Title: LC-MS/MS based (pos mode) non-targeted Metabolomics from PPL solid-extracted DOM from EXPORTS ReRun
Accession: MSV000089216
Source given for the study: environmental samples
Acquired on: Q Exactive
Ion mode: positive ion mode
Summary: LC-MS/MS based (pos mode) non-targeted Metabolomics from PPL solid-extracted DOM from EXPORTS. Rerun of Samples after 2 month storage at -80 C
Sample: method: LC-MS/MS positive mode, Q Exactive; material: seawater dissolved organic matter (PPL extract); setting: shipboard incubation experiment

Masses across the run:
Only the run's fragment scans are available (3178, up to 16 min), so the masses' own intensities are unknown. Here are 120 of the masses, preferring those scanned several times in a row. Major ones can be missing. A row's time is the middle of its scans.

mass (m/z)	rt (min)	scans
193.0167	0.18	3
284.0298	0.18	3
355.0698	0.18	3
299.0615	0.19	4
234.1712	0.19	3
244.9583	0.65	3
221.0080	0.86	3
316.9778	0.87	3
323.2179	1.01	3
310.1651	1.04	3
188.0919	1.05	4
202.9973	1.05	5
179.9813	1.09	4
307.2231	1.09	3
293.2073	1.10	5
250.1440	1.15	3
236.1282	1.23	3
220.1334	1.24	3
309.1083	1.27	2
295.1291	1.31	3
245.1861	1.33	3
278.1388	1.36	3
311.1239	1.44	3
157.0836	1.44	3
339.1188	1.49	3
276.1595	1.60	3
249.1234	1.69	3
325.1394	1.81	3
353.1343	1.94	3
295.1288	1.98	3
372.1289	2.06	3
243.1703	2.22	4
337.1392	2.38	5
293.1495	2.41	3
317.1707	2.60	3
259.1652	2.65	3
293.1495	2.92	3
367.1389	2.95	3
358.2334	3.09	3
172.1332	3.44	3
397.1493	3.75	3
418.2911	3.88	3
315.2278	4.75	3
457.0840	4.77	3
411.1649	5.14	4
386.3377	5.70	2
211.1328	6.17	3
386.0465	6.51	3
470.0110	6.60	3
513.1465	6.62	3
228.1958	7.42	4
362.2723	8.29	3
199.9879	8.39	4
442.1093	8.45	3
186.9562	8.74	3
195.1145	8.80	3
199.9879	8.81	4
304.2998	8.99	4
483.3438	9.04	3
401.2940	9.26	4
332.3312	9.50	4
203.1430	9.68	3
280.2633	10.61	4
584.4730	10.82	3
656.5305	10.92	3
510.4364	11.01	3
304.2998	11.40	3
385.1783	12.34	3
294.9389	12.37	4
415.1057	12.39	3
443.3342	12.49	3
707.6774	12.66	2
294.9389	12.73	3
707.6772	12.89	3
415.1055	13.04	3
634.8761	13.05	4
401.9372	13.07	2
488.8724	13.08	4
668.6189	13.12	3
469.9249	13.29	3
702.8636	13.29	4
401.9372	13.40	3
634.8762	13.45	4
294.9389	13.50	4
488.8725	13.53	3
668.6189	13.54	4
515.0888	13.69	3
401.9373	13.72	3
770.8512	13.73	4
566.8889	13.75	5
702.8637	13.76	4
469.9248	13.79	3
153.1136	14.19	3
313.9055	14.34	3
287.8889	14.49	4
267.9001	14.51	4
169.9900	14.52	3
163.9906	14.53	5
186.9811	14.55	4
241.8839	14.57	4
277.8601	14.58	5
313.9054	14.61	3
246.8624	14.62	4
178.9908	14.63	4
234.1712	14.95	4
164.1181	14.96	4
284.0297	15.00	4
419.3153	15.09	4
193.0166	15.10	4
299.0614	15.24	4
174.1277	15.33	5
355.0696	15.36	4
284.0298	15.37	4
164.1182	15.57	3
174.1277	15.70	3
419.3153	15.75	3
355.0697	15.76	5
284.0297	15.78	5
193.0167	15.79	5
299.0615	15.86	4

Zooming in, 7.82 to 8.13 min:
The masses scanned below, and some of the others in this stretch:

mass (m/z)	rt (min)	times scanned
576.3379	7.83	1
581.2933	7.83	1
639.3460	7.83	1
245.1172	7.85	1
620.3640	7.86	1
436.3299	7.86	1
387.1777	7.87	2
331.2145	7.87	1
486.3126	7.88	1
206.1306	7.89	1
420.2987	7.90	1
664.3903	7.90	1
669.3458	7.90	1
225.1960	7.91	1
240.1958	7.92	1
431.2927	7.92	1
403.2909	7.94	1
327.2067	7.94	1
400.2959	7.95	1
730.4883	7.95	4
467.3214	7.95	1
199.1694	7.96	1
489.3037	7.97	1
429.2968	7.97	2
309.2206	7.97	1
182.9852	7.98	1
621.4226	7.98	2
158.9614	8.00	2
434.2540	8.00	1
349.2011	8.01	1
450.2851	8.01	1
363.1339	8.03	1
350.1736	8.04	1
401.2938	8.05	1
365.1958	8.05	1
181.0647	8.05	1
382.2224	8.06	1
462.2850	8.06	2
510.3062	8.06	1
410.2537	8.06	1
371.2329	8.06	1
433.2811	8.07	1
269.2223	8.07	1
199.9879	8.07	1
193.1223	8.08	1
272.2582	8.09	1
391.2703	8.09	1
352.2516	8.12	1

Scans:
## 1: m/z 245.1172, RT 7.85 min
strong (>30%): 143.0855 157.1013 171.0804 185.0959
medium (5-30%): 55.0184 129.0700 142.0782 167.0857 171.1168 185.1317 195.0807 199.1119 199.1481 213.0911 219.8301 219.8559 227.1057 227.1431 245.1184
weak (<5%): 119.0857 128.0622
Composition C15H17O3+; not identified further. Estimated probability 1.00.
Assigned peaks:
  55.0184 C3H3O+
  119.0857 C9H11+
  129.0700 C10H9+
  143.0855 C11H11+
  157.1013 C12H13+
  167.0857 C13H11+
  171.0804 C12H11O+
  171.1168 C13H15+
  185.0959 C13H13O+
  195.0807 C14H11O+
  199.1119 C14H15O+
  213.0911 C14H13O2+
  245.1184 C15H17O3+ (precursor)

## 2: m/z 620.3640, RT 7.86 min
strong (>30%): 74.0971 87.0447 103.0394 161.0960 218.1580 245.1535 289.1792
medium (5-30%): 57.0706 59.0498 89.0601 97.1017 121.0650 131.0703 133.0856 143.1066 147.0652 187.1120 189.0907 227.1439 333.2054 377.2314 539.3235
Composition C30H54NO12+; not identified further. Estimated probability 0.99. Class: Benzene and substituted derivatives.
Assigned peaks:
  57.0706 C4H9+
  59.0498 C3H7O+
  87.0447 C4H7O2+
  89.0601 C4H9O2+
  97.1017 C7H13+
  103.0394 C4H7O3+
  121.0650 C8H9O+
  131.0703 C6H11O3+
  133.0856 C6H13O3+
  143.1066 C8H15O2+
  147.0652 C6H11O4+
  161.0960 C11H13O+
  187.1120 C13H15O+
  189.0907 C12H13O2+
  227.1439 C16H19O+
  245.1535 C16H21O2+
  539.3235 C29H47O9+

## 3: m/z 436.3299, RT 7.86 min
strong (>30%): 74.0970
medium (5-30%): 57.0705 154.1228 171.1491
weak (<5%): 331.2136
Low-mass fragments fit 154.1228 C9H16NO+, 74.0970 C4H12N+, 57.0705 C4H9+.

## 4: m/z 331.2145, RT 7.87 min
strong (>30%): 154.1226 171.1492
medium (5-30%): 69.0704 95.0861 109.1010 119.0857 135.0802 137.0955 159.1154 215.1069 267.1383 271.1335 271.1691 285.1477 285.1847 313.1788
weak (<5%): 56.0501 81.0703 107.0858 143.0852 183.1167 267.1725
Low-mass fragments fit 171.1492 C9H19N2O+, 154.1226 C9H16NO+, 119.0857 C9H11+, 95.0861 C7H11+, 69.0704 C5H9+.

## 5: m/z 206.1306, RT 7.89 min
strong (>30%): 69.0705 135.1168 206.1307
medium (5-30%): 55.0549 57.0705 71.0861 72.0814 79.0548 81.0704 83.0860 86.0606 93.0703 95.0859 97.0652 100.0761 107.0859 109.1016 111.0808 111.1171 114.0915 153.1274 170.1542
Losses from the precursor: HCl to 170.1542. Low-mass fragments fit 170.1542 C10H20NO+, 153.1274 C10H17O+, 135.1168 C10H15+, 114.0915 C6H12NO+, 111.1171 C8H15+, 111.0808 C7H11O+, 109.1016 C8H13+, 107.0859 C8H11+, 100.0761 C5H10NO+, 97.0652 C6H9O+, 95.0859 C7H11+, 93.0703 C7H9+, 86.0606 C4H8NO+, 83.0860 C6H11+, 81.0704 C6H9+, 79.0548 C6H7+, 72.0814 C4H10N+, 71.0861 C5H11+, 69.0705 C5H9+.

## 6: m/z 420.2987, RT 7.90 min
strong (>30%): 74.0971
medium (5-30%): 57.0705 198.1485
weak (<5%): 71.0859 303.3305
Low-mass fragments fit 74.0971 C4H12N+, 57.0705 C4H9+.

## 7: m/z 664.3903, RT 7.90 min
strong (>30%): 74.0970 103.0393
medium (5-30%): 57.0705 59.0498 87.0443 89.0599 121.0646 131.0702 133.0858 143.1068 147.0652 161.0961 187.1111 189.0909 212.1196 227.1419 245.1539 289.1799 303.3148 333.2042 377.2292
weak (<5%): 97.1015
Composition C32H58NO13+; not identified further. Estimated probability 0.99.
Assigned peaks:
  57.0705 C4H9+
  59.0498 C3H7O+
  87.0443 C4H7O2+
  89.0599 C4H9O2+
  97.1015 C7H13+
  103.0393 C4H7O3+
  121.0646 C8H9O+
  131.0702 C6H11O3+
  133.0858 C6H13O3+
  143.1068 C8H15O2+
  147.0652 C6H11O4+
  161.0961 C11H13O+
  189.0909 C12H13O2+
  245.1539 C16H21O2+
  289.1799 C18H25O3+

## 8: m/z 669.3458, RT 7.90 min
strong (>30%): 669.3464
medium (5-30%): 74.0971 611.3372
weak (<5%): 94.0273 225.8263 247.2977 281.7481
Composition C32H54NaO13+; not identified further. This ion alone may not settle the call.

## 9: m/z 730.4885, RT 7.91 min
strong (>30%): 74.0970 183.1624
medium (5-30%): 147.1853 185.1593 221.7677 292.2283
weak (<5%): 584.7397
Low-mass fragments fit 74.0970 C4H12N+. Formula candidates: C42H68NO9+ 0.41.

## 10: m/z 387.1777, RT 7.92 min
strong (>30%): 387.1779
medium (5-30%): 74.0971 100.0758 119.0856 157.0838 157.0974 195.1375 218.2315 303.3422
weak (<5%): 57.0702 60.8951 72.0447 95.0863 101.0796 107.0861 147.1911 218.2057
Low-mass fragments fit 157.0974 C7H13N2O2+, 119.0856 C9H11+, 107.0861 C8H11+, 100.0758 C5H10NO+, 72.0447 C3H6NO+, 57.0702 C4H9+.

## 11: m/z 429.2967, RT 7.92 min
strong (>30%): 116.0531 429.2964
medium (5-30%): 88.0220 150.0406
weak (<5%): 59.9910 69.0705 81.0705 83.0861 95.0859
Formula candidates: C23H45N2OS2+ 0.22.

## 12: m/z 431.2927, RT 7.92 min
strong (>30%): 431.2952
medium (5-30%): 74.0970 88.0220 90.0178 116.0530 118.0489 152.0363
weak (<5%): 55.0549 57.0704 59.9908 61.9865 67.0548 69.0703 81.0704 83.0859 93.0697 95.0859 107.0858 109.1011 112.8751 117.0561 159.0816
Low-mass fragments fit 109.1011 C8H13+, 107.0858 C8H11+, 95.0859 C7H11+, 83.0859 C6H11+, 81.0704 C6H9+, 74.0970 C4H12N+, 69.0703 C5H9+.

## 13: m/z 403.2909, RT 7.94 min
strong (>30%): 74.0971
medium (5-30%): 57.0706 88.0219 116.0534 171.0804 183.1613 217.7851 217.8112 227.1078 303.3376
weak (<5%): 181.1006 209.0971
Low-mass fragments fit 171.0804 C12H11O+, 74.0971 C4H12N+.

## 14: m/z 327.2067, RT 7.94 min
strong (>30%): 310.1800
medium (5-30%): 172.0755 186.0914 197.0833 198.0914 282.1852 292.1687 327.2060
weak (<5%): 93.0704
Ion C20H27N2O2+, likely [M+H]+ of C20H26N2O2; structure open. Estimated probability 0.78.
Assigned peaks:
  93.0704 C7H9+
  172.0755 C11H10NO+
  186.0914 C12H12NO+
  197.0833 C13H11NO+•
  198.0914 C13H12NO+
  282.1852 C19H24NO+
  310.1800 C20H24NO2+
  327.2060 C20H27N2O2+ (precursor)

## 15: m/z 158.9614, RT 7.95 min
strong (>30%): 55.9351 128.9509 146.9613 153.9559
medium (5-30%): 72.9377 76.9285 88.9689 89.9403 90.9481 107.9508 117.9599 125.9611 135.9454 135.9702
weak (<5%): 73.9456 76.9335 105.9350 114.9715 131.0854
Reads as salt cluster ion. Estimated probability 0.80.

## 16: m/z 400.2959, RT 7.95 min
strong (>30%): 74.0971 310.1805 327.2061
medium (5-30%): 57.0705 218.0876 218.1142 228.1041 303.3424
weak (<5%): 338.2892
Ion formula probably C24H38N3O2+. This ion alone may not settle the call. Estimated probability 0.64.
Assigned peaks:
  57.0705 C4H9+
  74.0971 C4H12N+

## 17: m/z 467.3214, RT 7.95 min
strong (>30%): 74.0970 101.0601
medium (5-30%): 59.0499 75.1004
Low-mass fragments fit 101.0601 C5H9O2+, 74.0970 C4H12N+.

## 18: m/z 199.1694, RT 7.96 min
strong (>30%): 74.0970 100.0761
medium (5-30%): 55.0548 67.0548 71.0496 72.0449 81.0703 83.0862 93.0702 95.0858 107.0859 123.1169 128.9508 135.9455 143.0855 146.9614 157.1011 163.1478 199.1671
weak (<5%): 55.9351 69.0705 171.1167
Ion C12H23O2+, likely [M+H]+ of C12H22O2; structure open. Much of the strong signal is not assigned to this ion.

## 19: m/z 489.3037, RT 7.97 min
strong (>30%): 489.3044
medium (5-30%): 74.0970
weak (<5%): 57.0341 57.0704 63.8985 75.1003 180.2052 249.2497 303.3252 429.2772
Low-mass fragments fit 74.0970 C4H12N+, 57.0704 C4H9+, 57.0341 C3H5O+.

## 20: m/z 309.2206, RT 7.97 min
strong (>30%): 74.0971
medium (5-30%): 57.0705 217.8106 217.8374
Low-mass fragments fit 74.0971 C4H12N+, 57.0705 C4H9+.

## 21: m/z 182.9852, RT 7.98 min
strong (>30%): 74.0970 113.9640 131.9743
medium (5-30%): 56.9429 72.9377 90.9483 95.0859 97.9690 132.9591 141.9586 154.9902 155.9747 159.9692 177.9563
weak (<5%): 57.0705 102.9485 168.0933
Reads as inorganic or metal-containing ion. Estimated probability 0.80.

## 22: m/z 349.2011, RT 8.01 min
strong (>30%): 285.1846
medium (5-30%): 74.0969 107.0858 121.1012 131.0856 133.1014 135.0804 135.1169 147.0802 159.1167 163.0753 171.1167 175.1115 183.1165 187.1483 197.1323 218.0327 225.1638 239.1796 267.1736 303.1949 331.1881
Ion C20H29O5+, likely [M+H]+ of C20H28O5; structure open.

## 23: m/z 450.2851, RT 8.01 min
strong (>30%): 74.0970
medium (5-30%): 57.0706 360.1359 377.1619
Low-mass fragments fit 74.0970 C4H12N+. Formula candidates: C25H40NO6+ 0.18.

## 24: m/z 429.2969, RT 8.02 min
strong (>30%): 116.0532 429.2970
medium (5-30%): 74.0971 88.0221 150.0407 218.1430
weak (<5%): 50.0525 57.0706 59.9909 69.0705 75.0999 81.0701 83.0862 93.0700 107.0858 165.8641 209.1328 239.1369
Low-mass fragments fit 107.0858 C8H11+, 93.0700 C7H9+, 83.0862 C6H11+, 81.0701 C6H9+, 74.0971 C4H12N+, 69.0705 C5H9+. Formula candidates: C23H45N2OS2+ 0.09.

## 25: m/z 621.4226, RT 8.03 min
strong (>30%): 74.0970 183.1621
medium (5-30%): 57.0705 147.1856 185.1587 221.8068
Low-mass fragments fit 74.0970 C4H12N+, 57.0705 C4H9+.

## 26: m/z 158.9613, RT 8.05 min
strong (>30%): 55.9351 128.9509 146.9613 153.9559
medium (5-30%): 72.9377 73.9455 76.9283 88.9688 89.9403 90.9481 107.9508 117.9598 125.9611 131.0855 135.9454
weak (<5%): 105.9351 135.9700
Reads as salt cluster ion. Estimated probability 0.80.

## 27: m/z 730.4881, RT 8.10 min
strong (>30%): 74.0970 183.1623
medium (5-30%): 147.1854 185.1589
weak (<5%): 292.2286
Low-mass fragments fit 74.0970 C4H12N+. Formula candidates: C42H68NO9+ 0.33.

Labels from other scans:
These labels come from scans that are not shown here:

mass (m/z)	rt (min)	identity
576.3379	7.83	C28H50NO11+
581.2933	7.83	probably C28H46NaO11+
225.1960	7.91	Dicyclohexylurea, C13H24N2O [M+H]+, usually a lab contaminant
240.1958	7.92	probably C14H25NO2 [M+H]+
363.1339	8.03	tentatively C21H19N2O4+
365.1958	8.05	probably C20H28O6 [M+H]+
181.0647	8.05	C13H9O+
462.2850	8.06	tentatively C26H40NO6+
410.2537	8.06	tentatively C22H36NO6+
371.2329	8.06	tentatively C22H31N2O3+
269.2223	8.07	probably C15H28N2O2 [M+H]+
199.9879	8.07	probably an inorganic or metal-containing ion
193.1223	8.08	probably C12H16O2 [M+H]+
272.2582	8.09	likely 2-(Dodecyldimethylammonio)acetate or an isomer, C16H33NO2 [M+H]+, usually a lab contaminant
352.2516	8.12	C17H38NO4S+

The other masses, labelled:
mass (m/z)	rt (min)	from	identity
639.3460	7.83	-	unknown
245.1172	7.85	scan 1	C15H17O3+
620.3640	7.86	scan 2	C30H54NO12+
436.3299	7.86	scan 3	unknown
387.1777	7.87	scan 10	unknown
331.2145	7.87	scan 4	unknown
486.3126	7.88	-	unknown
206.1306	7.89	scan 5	unknown
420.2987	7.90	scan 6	unknown
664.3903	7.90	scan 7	C32H58NO13+
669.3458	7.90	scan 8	probably C32H54NaO13+
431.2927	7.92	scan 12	unknown
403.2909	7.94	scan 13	unknown
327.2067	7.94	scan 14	probably C20H26N2O2 [M+H]+
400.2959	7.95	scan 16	tentatively C24H38N3O2+
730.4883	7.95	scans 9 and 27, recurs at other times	unknown (perhaps background, or a peak's tail)
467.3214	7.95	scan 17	unknown
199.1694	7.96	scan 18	probably C12H22O2 [M+H]+ (the spectrum may be mixed)
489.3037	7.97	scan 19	unknown
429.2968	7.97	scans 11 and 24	unknown
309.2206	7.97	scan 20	unknown
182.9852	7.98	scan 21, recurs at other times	probably an inorganic or metal-containing ion (perhaps background, or a peak's tail)
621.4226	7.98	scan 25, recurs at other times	unknown (perhaps background, or a peak's tail)
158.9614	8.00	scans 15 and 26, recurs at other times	probably a salt cluster ion (perhaps background, or a peak's tail)
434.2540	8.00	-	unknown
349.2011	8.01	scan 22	probably C20H28O5 [M+H]+
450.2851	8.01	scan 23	unknown
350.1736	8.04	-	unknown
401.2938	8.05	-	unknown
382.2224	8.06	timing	probably [M+NH4]+ of the molecule that gives 365.1958 (C20H28O6)
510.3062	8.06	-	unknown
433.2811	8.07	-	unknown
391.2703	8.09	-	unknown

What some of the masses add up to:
- At 8.05 min, 2 masses probably come from one molecule, C20H28O6: 365.1958 [M+H]+ and 382.2224 [M+NH4]+.